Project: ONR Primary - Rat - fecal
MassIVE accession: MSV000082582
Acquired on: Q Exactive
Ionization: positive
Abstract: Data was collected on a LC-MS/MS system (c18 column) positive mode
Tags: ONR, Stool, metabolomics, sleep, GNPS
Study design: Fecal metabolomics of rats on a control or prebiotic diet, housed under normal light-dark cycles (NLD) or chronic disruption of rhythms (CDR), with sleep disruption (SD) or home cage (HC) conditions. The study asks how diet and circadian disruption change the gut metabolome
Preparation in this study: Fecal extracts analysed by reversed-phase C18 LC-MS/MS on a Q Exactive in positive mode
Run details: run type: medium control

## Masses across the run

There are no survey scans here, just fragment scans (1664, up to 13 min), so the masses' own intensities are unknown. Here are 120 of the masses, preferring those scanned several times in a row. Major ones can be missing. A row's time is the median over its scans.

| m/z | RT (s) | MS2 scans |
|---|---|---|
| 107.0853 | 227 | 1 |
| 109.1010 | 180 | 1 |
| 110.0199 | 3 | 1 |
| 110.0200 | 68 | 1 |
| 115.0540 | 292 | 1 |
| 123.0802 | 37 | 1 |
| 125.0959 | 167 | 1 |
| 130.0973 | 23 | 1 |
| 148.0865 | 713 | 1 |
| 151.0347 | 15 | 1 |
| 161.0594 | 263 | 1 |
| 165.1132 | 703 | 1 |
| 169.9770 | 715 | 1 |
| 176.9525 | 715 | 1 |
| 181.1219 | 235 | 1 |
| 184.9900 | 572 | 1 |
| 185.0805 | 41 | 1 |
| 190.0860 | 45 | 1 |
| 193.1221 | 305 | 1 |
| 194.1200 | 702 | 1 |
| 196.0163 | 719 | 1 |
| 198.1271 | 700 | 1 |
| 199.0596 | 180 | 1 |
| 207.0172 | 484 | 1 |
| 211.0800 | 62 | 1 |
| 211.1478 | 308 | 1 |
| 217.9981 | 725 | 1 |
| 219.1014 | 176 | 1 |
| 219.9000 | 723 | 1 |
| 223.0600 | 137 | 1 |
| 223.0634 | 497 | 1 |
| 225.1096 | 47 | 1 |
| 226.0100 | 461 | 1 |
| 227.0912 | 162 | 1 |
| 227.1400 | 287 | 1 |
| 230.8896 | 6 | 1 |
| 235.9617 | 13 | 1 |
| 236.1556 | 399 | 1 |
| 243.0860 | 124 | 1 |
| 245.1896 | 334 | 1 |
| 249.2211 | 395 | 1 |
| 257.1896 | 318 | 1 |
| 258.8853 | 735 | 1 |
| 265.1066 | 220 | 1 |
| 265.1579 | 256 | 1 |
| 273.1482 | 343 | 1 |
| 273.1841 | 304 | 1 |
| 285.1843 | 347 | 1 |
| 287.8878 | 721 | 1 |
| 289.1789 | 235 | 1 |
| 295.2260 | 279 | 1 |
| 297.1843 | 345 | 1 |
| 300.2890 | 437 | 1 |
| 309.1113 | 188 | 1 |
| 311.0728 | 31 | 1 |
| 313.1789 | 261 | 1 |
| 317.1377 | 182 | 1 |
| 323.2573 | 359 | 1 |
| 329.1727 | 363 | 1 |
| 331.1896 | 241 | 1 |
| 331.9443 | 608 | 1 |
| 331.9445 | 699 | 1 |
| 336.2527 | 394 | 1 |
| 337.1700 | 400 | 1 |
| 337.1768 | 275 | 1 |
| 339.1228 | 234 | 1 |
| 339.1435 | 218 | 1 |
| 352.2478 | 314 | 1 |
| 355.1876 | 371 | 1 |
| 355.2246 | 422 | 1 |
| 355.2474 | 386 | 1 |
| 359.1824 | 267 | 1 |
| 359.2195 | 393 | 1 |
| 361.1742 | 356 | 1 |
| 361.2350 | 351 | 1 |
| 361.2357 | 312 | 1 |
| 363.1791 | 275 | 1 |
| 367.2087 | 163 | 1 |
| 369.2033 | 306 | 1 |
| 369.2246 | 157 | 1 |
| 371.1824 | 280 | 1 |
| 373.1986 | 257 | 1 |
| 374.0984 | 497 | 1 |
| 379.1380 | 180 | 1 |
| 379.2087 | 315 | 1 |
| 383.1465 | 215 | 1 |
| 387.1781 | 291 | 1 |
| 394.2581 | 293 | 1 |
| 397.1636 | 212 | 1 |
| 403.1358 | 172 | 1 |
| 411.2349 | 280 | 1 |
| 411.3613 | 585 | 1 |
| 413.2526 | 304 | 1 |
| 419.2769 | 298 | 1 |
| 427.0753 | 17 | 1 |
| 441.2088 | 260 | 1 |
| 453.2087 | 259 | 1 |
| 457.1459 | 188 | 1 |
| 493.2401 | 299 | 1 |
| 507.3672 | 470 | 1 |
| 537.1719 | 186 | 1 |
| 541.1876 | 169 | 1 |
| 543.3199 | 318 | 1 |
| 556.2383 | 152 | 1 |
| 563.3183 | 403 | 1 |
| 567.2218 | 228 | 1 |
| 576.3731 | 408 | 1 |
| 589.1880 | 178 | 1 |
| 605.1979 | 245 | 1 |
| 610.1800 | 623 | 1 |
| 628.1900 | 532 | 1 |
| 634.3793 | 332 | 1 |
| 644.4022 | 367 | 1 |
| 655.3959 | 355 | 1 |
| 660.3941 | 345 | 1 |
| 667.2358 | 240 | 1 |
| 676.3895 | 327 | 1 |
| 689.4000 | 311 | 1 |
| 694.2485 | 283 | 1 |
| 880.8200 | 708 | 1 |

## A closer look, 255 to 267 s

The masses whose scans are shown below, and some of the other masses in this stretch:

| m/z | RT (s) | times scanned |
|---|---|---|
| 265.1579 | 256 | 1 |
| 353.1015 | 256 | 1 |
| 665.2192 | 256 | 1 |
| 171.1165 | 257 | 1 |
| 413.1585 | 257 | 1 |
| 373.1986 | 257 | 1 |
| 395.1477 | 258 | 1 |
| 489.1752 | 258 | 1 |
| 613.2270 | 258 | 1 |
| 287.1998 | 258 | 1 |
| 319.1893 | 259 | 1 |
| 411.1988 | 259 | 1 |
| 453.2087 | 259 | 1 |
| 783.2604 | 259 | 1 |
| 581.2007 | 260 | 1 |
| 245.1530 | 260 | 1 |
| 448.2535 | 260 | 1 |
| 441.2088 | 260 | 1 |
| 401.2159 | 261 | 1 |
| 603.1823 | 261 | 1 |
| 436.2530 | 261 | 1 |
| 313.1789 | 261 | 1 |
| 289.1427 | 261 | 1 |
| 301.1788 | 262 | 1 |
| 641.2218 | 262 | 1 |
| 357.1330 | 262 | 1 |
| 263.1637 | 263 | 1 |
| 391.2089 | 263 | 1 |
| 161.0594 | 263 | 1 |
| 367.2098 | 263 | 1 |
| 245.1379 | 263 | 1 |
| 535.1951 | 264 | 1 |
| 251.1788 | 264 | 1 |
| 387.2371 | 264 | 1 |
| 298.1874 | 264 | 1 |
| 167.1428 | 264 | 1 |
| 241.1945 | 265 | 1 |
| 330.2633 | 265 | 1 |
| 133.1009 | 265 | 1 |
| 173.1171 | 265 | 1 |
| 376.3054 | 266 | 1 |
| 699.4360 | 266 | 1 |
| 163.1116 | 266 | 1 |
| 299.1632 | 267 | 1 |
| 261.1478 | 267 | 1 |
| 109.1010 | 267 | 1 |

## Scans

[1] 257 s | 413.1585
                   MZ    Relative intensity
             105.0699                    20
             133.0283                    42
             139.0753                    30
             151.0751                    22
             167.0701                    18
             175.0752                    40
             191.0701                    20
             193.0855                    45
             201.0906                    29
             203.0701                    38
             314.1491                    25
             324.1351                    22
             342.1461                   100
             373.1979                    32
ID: C23H25O7+; most likely C23H24O7 as [M+H]+. No structure assigned.
Fragment ions:
m/z 105.0699 C8H9+
m/z 133.0283 C8H5O2+
m/z 139.0753 C8H11O2+
m/z 151.0751 C9H11O2+
m/z 167.0701 C9H11O3+
m/z 175.0752 C11H11O2+
m/z 191.0701 C11H11O3+
m/z 193.0855 C11H13O3+
m/z 201.0906 C13H13O2+
m/z 203.0701 C12H11O3+
m/z 324.1351 C20H20O4+•
m/z 342.1461 C20H22O5+•

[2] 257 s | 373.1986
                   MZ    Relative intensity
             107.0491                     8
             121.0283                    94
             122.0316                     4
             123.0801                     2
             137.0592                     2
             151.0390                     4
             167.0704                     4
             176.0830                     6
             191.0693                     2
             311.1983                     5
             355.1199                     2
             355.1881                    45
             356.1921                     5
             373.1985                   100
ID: C20H30NaO5+; most likely C20H30O5 as [M+Na]+. No structure assigned.
Fragment ions:
m/z 107.0491 C7H7O+
m/z 121.0283 C7H5O2+
m/z 151.0390 C8H7O3+
m/z 167.0704 C9H11O3+
m/z 311.1983 C19H28NaO2+ (CH2O3 lost)
m/z 355.1881 C20H28NaO4+ (H2O lost)
m/z 373.1985 C20H30NaO5+ precursor

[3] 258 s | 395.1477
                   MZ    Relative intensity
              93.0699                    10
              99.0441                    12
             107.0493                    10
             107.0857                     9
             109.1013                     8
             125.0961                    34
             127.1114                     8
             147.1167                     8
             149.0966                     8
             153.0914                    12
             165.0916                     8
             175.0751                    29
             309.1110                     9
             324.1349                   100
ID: Comes out with scan 1, and the two masses fit one molecule, C23H24O7, as [M+H]+ there and [M+H-H2O]+ here. That would make the ion C23H23O6+.
Fragment ions:
m/z 93.0699 C7H9+
m/z 99.0441 C5H7O2+
m/z 107.0493 C7H7O+
m/z 107.0857 C8H11+
m/z 109.1013 C8H13+
m/z 125.0961 C8H13O+
m/z 127.1114 C8H15O+
m/z 147.1167 C11H15+
m/z 149.0966 C10H13O+
m/z 153.0914 C9H13O2+
m/z 165.0916 C10H13O2+
m/z 175.0751 C11H11O2+
m/z 324.1349 C20H20O4+•

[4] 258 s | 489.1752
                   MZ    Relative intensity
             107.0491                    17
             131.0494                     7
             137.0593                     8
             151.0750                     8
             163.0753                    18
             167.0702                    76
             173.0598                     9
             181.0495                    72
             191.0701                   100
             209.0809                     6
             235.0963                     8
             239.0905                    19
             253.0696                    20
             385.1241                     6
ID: Best ion formula, uncertain: C25H29O10+.
Fragment ions:
m/z 107.0491 C7H7O+
m/z 131.0494 C9H7O+
m/z 137.0593 C8H9O2+
m/z 151.0750 C9H11O2+
m/z 163.0753 C10H11O2+
m/z 167.0702 C9H11O3+
m/z 173.0598 C11H9O2+
m/z 181.0495 C9H9O4+
m/z 191.0701 C11H11O3+
m/z 209.0809 C11H13O4+
m/z 235.0963 C13H15O4+
m/z 239.0905 C12H15O5+
m/z 253.0696 C12H13O6+

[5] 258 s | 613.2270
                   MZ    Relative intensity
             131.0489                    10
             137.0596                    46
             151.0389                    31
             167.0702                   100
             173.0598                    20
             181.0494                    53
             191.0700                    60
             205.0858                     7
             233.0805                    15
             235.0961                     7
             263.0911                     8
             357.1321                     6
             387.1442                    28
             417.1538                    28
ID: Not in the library, but it fragments like HDPP-syringaresinol (COc1cc(C(=O)C(CO)Oc2c(OC)cc(C3OCC4C(c5cc(OC)c(O)c(OC)c5)OCC34)cc2OC)cc(OC)c1O) offset by -30.0106 = -CH2O. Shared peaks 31, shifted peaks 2. Ion C32H37O12+, neutral C32H36O12. The scaffold is a hypothesis.
Fragment ions:
m/z 131.0489 C9H7O+
m/z 137.0596 C8H9O2+
m/z 151.0389 C8H7O3+
m/z 167.0702 C9H11O3+
m/z 173.0598 C11H9O2+
m/z 181.0494 C9H9O4+
m/z 191.0700 C11H11O3+
m/z 205.0858 C12H13O3+
m/z 233.0805 C13H13O4+
m/z 235.0961 C13H15O4+
m/z 263.0911 C14H15O5+
m/z 357.1321 C20H21O6+
m/z 387.1442 C21H23O7+
m/z 417.1538 C22H25O8+

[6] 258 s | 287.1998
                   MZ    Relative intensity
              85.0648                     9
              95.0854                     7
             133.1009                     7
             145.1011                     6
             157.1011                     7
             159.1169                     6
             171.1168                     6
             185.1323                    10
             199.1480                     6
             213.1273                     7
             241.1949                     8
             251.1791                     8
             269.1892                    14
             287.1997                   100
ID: The ion is C19H27O2+.
Fragment ions:
m/z 85.0648 C5H9O+
m/z 95.0854 C7H11+
m/z 133.1009 C10H13+
m/z 145.1011 C11H13+
m/z 157.1011 C12H13+
m/z 159.1169 C12H15+
m/z 171.1168 C13H15+
m/z 185.1323 C14H17+
m/z 199.1480 C15H19+ (C4H8O2 lost)
m/z 213.1273 C15H17O+ (C4H10O lost)
m/z 241.1949 C18H25+ (CH2O2 lost)
m/z 251.1791 C19H23+ (2 H2O lost)
m/z 269.1892 C19H25O+ (H2O lost)
m/z 287.1997 C19H27O2+ precursor

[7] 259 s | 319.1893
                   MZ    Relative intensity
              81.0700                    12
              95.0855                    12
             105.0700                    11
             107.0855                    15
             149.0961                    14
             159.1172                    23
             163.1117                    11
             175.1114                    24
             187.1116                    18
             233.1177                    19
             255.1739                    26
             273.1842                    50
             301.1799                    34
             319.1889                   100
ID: C19H27O4+; most likely C19H26O4 as [M+H]+. No structure assigned.
Fragment ions:
m/z 81.0700 C6H9+
m/z 95.0855 C7H11+
m/z 105.0700 C8H9+
m/z 107.0855 C8H11+
m/z 149.0961 C10H13O+
m/z 159.1172 C12H15+
m/z 163.1117 C11H15O+
m/z 175.1114 C12H15O+
m/z 187.1116 C13H15O+
m/z 233.1177 C14H17O3+ (C5H10O lost)
m/z 255.1739 C18H23O+ (CH2O2 + H2O lost)
m/z 273.1842 C18H25O2+ (CH2O2 lost)
m/z 301.1799 C19H25O3+ (H2O lost)
m/z 319.1889 C19H27O4+ precursor

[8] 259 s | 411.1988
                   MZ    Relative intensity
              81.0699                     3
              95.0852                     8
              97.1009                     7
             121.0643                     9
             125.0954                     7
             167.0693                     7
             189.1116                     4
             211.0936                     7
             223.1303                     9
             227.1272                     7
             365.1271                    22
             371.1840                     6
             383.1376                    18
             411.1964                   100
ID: Small ions: 121.0643 C8H9O+, 97.1009 C7H13+, 95.0852 C7H11+, 81.0699 C6H9+.

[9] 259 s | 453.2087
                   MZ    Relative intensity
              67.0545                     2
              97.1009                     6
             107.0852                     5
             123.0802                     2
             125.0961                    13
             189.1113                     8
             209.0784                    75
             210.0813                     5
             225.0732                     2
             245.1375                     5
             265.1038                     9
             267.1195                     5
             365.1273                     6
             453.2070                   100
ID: C21H34NaO9+; most likely C21H34O9 as [M+Na]+. No structure assigned.
Fragment ions:
m/z 97.1009 C7H13+
m/z 107.0852 C8H11+
m/z 125.0961 C8H13O+
m/z 189.1113 C9H17O4+
m/z 209.0784 C9H14NaO4+
m/z 245.1375 C12H21O5+
m/z 265.1038 C12H18NaO5+
m/z 267.1195 C12H20NaO5+
m/z 453.2070 C21H34NaO9+ precursor

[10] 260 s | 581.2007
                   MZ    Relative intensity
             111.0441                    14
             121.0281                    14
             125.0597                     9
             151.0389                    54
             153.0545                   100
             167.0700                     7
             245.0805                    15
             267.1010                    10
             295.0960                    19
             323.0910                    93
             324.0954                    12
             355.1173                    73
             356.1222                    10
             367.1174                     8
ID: Best ion formula, uncertain: C31H33O11+.
Fragment ions:
m/z 111.0441 C6H7O2+
m/z 121.0281 C7H5O2+
m/z 125.0597 C7H9O2+
m/z 151.0389 C8H7O3+
m/z 153.0545 C8H9O3+
m/z 167.0700 C9H11O3+
m/z 245.0805 C14H13O4+
m/z 267.1010 C17H15O3+
m/z 295.0960 C18H15O4+
m/z 323.0910 C19H15O5+
m/z 355.1173 C20H19O6+
m/z 367.1174 C21H19O6+

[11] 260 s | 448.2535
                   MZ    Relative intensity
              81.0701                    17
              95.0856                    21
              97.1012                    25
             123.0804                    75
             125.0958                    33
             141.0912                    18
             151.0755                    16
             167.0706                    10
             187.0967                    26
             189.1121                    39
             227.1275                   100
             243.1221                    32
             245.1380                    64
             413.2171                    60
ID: Elutes with scan 9, and the two masses fit one molecule, C21H34O9, as [M+Na]+ there and [M+NH4]+ here. So this ion is probably C21H38NO9+.
Fragment ions:
m/z 81.0701 C6H9+
m/z 95.0856 C7H11+
m/z 97.1012 C7H13+
m/z 123.0804 C8H11O+
m/z 125.0958 C8H13O+
m/z 141.0912 C8H13O2+
m/z 151.0755 C9H11O2+
m/z 167.0706 C9H11O3+
m/z 187.0967 C9H15O4+
m/z 189.1121 C9H17O4+
m/z 227.1275 C12H19O4+
m/z 243.1221 C12H19O5+
m/z 245.1380 C12H21O5+
m/z 413.2171 C21H33O8+ (H2O + NH3 lost)

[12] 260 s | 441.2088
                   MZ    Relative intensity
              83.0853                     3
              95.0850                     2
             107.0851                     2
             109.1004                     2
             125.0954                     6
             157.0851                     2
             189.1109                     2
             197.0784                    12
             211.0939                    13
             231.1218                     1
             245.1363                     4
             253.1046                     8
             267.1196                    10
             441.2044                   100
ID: Small ions: 107.0851 C8H11+, 95.0850 C7H11+, 83.0853 C6H11+.

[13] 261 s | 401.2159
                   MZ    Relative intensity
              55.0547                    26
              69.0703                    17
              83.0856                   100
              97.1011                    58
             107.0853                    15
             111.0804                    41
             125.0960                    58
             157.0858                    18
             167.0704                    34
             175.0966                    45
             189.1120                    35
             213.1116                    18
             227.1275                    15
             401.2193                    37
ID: Best ion formula, uncertain: C20H33O8+.
Fragment ions:
m/z 55.0547 C4H7+
m/z 69.0703 C5H9+
m/z 83.0856 C6H11+
m/z 97.1011 C7H13+
m/z 107.0853 C8H11+
m/z 111.0804 C7H11O+
m/z 125.0960 C8H13O+
m/z 157.0858 C8H13O3+
m/z 167.0704 C9H11O3+
m/z 175.0966 C8H15O4+
m/z 189.1120 C9H17O4+
m/z 213.1116 C11H17O4+
m/z 227.1275 C12H19O4+
m/z 401.2193 C20H33O8+ precursor

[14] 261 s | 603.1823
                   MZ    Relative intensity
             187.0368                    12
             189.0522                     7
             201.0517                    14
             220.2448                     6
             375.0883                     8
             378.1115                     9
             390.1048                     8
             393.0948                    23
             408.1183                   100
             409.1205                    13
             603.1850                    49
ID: C31H32NaO11+; most likely C31H32O11 as [M+Na]+. No structure assigned. Class: 2-arylbenzofuran flavonoids.
Candidates for C31H32O11 [M+Na]+, with the chance of each:
COc1cc(C(=O)C(CO)Oc2c(OC)cc(C3Oc4c(OC)cc(C=CC=O)cc4C3CO)cc2OC)ccc1O (in silico): 16%
something else: 84%
Fragment ions:
m/z 187.0368 C9H8NaO3+
m/z 189.0522 C9H10NaO3+
m/z 201.0517 C10H10NaO3+
m/z 393.0948 C20H18NaO7+
m/z 408.1183 C21H21NaO7+•
m/z 603.1850 C31H32NaO11+ precursor

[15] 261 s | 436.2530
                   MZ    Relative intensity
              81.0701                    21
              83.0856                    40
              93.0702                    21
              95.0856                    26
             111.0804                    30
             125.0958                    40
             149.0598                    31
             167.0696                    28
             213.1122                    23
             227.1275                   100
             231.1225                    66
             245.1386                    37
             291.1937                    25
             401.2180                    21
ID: Best ion formula, uncertain: C20H38NO9+.
Fragment ions:
m/z 81.0701 C6H9+
m/z 83.0856 C6H11+
m/z 93.0702 C7H9+
m/z 95.0856 C7H11+
m/z 111.0804 C7H11O+
m/z 125.0958 C8H13O+
m/z 149.0598 C9H9O2+
m/z 167.0696 C9H11O3+
m/z 213.1122 C11H17O4+
m/z 227.1275 C12H19O4+
m/z 231.1225 C11H19O5+
m/z 245.1386 C12H21O5+
m/z 401.2180 C20H33O8+ (H2O + NH3 lost)

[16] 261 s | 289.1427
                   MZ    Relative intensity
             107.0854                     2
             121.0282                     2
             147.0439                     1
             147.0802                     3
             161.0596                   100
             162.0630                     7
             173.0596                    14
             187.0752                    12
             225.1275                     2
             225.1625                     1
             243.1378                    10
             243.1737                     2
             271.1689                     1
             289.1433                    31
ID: The ion is C17H21O4+. Class: Prenol lipids.
Fragment ions:
m/z 161.0596 C10H9O2+
m/z 173.0596 C11H9O2+
m/z 187.0752 C12H11O2+
m/z 243.1378 C16H19O2+ (CH2O2 lost)
m/z 289.1433 C17H21O4+ precursor

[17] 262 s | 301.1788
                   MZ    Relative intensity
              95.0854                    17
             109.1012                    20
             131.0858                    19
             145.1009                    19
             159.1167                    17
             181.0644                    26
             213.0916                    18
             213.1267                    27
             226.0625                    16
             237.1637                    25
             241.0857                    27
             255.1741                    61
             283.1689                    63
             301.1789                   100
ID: Comes out with scan 7, and the two masses fit one molecule, C19H26O4, as [M+H]+ there and [M+H-H2O]+ here. The ion is then C19H25O3+.
Fragment ions:
m/z 95.0854 C7H11+
m/z 109.1012 C8H13+
m/z 131.0858 C10H11+
m/z 145.1009 C11H13+
m/z 159.1167 C12H15+
m/z 213.0916 C14H13O2+ (C5H12O lost)
m/z 213.1267 C15H17O+ (C4H8O2 lost)
m/z 237.1637 C18H21+ (CH2O2 + H2O lost)
m/z 255.1741 C18H23O+ (CH2O2 lost)
m/z 283.1689 C19H23O2+ (H2O lost)
m/z 301.1789 C19H25O3+ precursor

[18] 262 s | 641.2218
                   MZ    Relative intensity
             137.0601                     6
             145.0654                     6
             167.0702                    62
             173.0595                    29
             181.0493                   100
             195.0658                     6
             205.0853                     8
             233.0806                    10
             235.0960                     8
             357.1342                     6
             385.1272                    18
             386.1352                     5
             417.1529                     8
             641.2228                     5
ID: C33H37O13+; most likely C33H36O13 as [M+H]+. No structure assigned. Class: Furanoid lignans.
Fragment ions:
m/z 137.0601 C8H9O2+
m/z 145.0654 C10H9O+
m/z 167.0702 C9H11O3+
m/z 173.0595 C11H9O2+
m/z 181.0493 C9H9O4+
m/z 195.0658 C10H11O4+
m/z 205.0853 C12H13O3+
m/z 233.0806 C13H13O4+
m/z 235.0960 C13H15O4+
m/z 357.1342 C20H21O6+
m/z 385.1272 C21H21O7+
m/z 417.1529 C22H25O8+
m/z 641.2228 C33H37O13+ precursor

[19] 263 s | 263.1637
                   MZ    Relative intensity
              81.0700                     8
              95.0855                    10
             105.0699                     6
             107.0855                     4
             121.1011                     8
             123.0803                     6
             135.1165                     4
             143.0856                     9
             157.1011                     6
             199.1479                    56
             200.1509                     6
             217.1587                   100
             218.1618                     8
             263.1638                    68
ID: C16H23O3+; most likely C16H22O3 as [M+H]+. No structure assigned.
Fragment ions:
m/z 81.0700 C6H9+
m/z 95.0855 C7H11+
m/z 105.0699 C8H9+
m/z 121.1011 C9H13+
m/z 123.0803 C8H11O+
m/z 135.1165 C10H15+
m/z 143.0856 C11H11+
m/z 157.1011 C12H13+
m/z 199.1479 C15H19+ (CH2O2 + H2O lost)
m/z 217.1587 C15H21O+ (CH2O2 lost)
m/z 263.1638 C16H23O3+ precursor

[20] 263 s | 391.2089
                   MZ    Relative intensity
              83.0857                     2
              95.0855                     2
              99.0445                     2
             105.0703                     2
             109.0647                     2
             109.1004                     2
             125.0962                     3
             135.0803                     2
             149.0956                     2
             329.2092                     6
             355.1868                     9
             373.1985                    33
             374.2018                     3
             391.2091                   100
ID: C20H32NaO6+; most likely C20H32O6 as [M+Na]+. No structure assigned. Class: Prenol lipids.
Fragment ions:
m/z 83.0857 C6H11+
m/z 95.0855 C7H11+
m/z 99.0445 C5H7O2+
m/z 105.0703 C8H9+
m/z 109.0647 C7H9O+
m/z 109.1004 C8H13+
m/z 125.0962 C8H13O+
m/z 135.0803 C9H11O+
m/z 149.0956 C10H13O+
m/z 329.2092 C19H30NaO3+ (CH2O3 lost)
m/z 373.1985 C20H30NaO5+ (H2O lost)
m/z 391.2091 C20H32NaO6+ precursor

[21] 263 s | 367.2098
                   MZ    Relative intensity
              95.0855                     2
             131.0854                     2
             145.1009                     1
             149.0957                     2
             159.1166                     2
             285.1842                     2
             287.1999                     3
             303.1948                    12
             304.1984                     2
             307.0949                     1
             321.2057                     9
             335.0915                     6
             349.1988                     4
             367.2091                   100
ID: Precursor loses H2O to 349.1988, CH2O2 to 321.2057, CH2O2 + H2O to 303.1948. Small ions: 159.1166 C12H15+, 149.0957 C10H13O+, 145.1009 C11H13+, 131.0854 C10H11+, 95.0855 C7H11+.

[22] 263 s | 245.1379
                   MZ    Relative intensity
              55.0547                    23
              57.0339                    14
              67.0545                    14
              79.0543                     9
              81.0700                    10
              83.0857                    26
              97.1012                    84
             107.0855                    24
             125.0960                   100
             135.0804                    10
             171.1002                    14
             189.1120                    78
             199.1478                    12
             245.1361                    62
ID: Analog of Diethyl 2-methyl-3-oxosuccinate (CCOC(=O)C(=O)C(C)C(=O)OCC); mass difference +42.0470, +C3H6. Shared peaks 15, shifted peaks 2. Formula C12H20O5, [M+H]+. The link is tentative.
Fragment ions:
m/z 55.0547 C4H7+
m/z 57.0339 C3H5O+
m/z 67.0545 C5H7+
m/z 79.0543 C6H7+
m/z 81.0700 C6H9+
m/z 83.0857 C6H11+
m/z 97.1012 C7H13+
m/z 107.0855 C8H11+
m/z 125.0960 C8H13O+
m/z 135.0804 C9H11O+
m/z 189.1120 C9H17O4+ (C3H4O lost)
m/z 245.1361 C12H21O5+ precursor

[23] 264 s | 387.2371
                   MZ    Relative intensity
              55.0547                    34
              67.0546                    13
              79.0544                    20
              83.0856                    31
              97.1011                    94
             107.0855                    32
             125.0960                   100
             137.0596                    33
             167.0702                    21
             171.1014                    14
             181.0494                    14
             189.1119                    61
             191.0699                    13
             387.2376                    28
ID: The ion is C20H35O7+.
Fragment ions:
m/z 55.0547 C4H7+
m/z 67.0546 C5H7+
m/z 79.0544 C6H7+
m/z 83.0856 C6H11+
m/z 97.1011 C7H13+
m/z 107.0855 C8H11+
m/z 125.0960 C8H13O+
m/z 137.0596 C8H9O2+
m/z 167.0702 C9H11O3+
m/z 171.1014 C9H15O3+
m/z 181.0494 C9H9O4+
m/z 189.1119 C9H17O4+
m/z 191.0699 C11H11O3+
m/z 387.2376 C20H35O7+ precursor

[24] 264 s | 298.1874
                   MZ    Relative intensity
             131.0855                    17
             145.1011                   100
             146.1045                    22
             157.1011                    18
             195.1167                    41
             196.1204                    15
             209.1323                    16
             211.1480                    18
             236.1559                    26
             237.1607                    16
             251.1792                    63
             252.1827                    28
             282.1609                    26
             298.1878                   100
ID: Small ions: 157.1011 C12H13+, 145.1011 C11H13+, 131.0855 C10H11+.

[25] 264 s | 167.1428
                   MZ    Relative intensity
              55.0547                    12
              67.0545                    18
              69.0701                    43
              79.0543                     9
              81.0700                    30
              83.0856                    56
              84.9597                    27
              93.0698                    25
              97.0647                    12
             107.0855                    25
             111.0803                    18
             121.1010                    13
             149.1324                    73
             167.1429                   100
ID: The ion is C11H19O+.
Fragment ions:
m/z 55.0547 C4H7+
m/z 67.0545 C5H7+
m/z 69.0701 C5H9+ (C6H10O lost)
m/z 79.0543 C6H7+ (C5H12O lost)
m/z 81.0700 C6H9+ (C5H10O lost)
m/z 83.0856 C6H11+ (C5H8O lost)
m/z 93.0698 C7H9+ (C4H10O lost)
m/z 97.0647 C6H9O+ (C5H10 lost)
m/z 107.0855 C8H11+ (C3H8O lost)
m/z 111.0803 C7H11O+ (C4H8 lost)
m/z 121.1010 C9H13+ (C2H6O lost)
m/z 149.1324 C11H17+ (H2O lost)
m/z 167.1429 C11H19O+ precursor

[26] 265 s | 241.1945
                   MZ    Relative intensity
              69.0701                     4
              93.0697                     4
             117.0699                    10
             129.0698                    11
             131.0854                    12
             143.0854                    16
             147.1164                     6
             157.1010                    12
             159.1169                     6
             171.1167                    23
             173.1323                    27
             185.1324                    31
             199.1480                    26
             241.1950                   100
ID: The ion is C18H25+.
Fragment ions:
m/z 69.0701 C5H9+
m/z 93.0697 C7H9+
m/z 117.0699 C9H9+
m/z 129.0698 C10H9+
m/z 131.0854 C10H11+
m/z 143.0854 C11H11+ (C7H14 lost)
m/z 147.1164 C11H15+ (C7H10 lost)
m/z 157.1010 C12H13+ (C6H12 lost)
m/z 159.1169 C12H15+ (C6H10 lost)
m/z 171.1167 C13H15+ (C5H10 lost)
m/z 173.1323 C13H17+ (C5H8 lost)
m/z 185.1324 C14H17+ (C4H8 lost)
m/z 199.1480 C15H19+ (C3H6 lost)
m/z 241.1950 C18H25+ precursor

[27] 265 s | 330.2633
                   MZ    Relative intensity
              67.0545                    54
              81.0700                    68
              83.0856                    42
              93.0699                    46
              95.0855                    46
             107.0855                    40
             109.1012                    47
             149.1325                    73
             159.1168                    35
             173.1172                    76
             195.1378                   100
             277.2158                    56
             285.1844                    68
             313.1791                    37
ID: The ion is C18H36NO4+.
Fragment ions:
m/z 67.0545 C5H7+
m/z 81.0700 C6H9+
m/z 83.0856 C6H11+
m/z 93.0699 C7H9+
m/z 95.0855 C7H11+
m/z 107.0855 C8H11+
m/z 109.1012 C8H13+
m/z 149.1325 C11H17+
m/z 159.1168 C12H15+
m/z 173.1172 C9H17O3+
m/z 277.2158 C18H29O2+ (2 H2O + NH3 lost)

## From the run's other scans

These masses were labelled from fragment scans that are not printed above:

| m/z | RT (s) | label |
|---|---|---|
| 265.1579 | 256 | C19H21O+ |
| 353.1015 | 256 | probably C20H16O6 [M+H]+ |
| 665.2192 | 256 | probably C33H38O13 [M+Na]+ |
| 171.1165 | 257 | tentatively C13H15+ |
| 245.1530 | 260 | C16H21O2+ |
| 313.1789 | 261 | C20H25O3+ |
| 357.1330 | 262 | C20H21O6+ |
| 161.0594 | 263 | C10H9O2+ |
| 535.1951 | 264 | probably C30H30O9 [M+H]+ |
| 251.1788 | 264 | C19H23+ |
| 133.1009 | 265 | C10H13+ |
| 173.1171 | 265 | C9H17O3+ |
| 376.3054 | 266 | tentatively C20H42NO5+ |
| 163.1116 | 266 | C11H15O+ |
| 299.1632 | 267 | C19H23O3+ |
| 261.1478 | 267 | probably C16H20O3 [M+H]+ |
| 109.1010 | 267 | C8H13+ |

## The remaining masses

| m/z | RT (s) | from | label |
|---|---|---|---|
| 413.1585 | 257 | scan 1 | probably C23H24O7 [M+H]+ |
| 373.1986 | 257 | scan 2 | probably C20H30O5 [M+Na]+ |
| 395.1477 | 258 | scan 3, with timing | probably [M+H-H2O]+ of the molecule that gives 413.1585 (C23H24O7) |
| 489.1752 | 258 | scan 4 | tentatively C25H29O10+ |
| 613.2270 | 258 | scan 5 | C32H37O12+ |
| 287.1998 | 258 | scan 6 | C19H27O2+ |
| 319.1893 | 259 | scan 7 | probably C19H26O4 [M+H]+ |
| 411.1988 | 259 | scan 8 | unknown |
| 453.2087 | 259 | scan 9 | probably C21H34O9 [M+Na]+ |
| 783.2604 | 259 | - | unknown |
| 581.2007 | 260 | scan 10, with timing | probably [M+H]+ of the molecule that gives 603.1823 (C31H32O11) |
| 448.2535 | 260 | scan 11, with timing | probably [M+NH4]+ of the molecule that gives 453.2087 (C21H34O9) |
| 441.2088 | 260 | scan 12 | unknown |
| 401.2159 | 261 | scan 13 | tentatively C20H33O8+ |
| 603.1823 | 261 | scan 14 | probably C31H32O11 [M+Na]+ |
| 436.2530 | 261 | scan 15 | tentatively C20H38NO9+ |
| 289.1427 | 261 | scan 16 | C17H21O4+ |
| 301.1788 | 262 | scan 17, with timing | probably [M+H-H2O]+ of the molecule that gives 319.1893 (C19H26O4) |
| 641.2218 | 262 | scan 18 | probably C33H36O13 [M+H]+ |
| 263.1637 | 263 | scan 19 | probably C16H22O3 [M+H]+ |
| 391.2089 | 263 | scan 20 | probably C20H32O6 [M+Na]+ |
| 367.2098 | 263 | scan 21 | unknown |
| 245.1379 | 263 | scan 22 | probably C12H20O5 [M+H]+ |
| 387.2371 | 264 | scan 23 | C20H35O7+ |
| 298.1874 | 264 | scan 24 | unknown |
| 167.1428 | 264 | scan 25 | C11H19O+ |
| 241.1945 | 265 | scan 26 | C18H25+ |
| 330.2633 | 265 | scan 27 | C18H36NO4+ |
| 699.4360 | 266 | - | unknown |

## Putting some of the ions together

- At 257 s, 2 masses probably come from one molecule, C23H24O7: 413.1585 [M+H]+ and 395.1477 [M+H-H2O]+.
- At 259 s, 2 masses probably come from one molecule, C19H26O4: 319.1893 [M+H]+ and 301.1788 [M+H-H2O]+.
- At 259 s, 2 masses probably come from one molecule, C21H34O9: 453.2087 [M+Na]+ and 448.2535 [M+NH4]+.
- At 261 s, 2 masses probably come from one molecule, C31H32O11: 603.1823 [M+Na]+ and 581.2007 [M+H]+.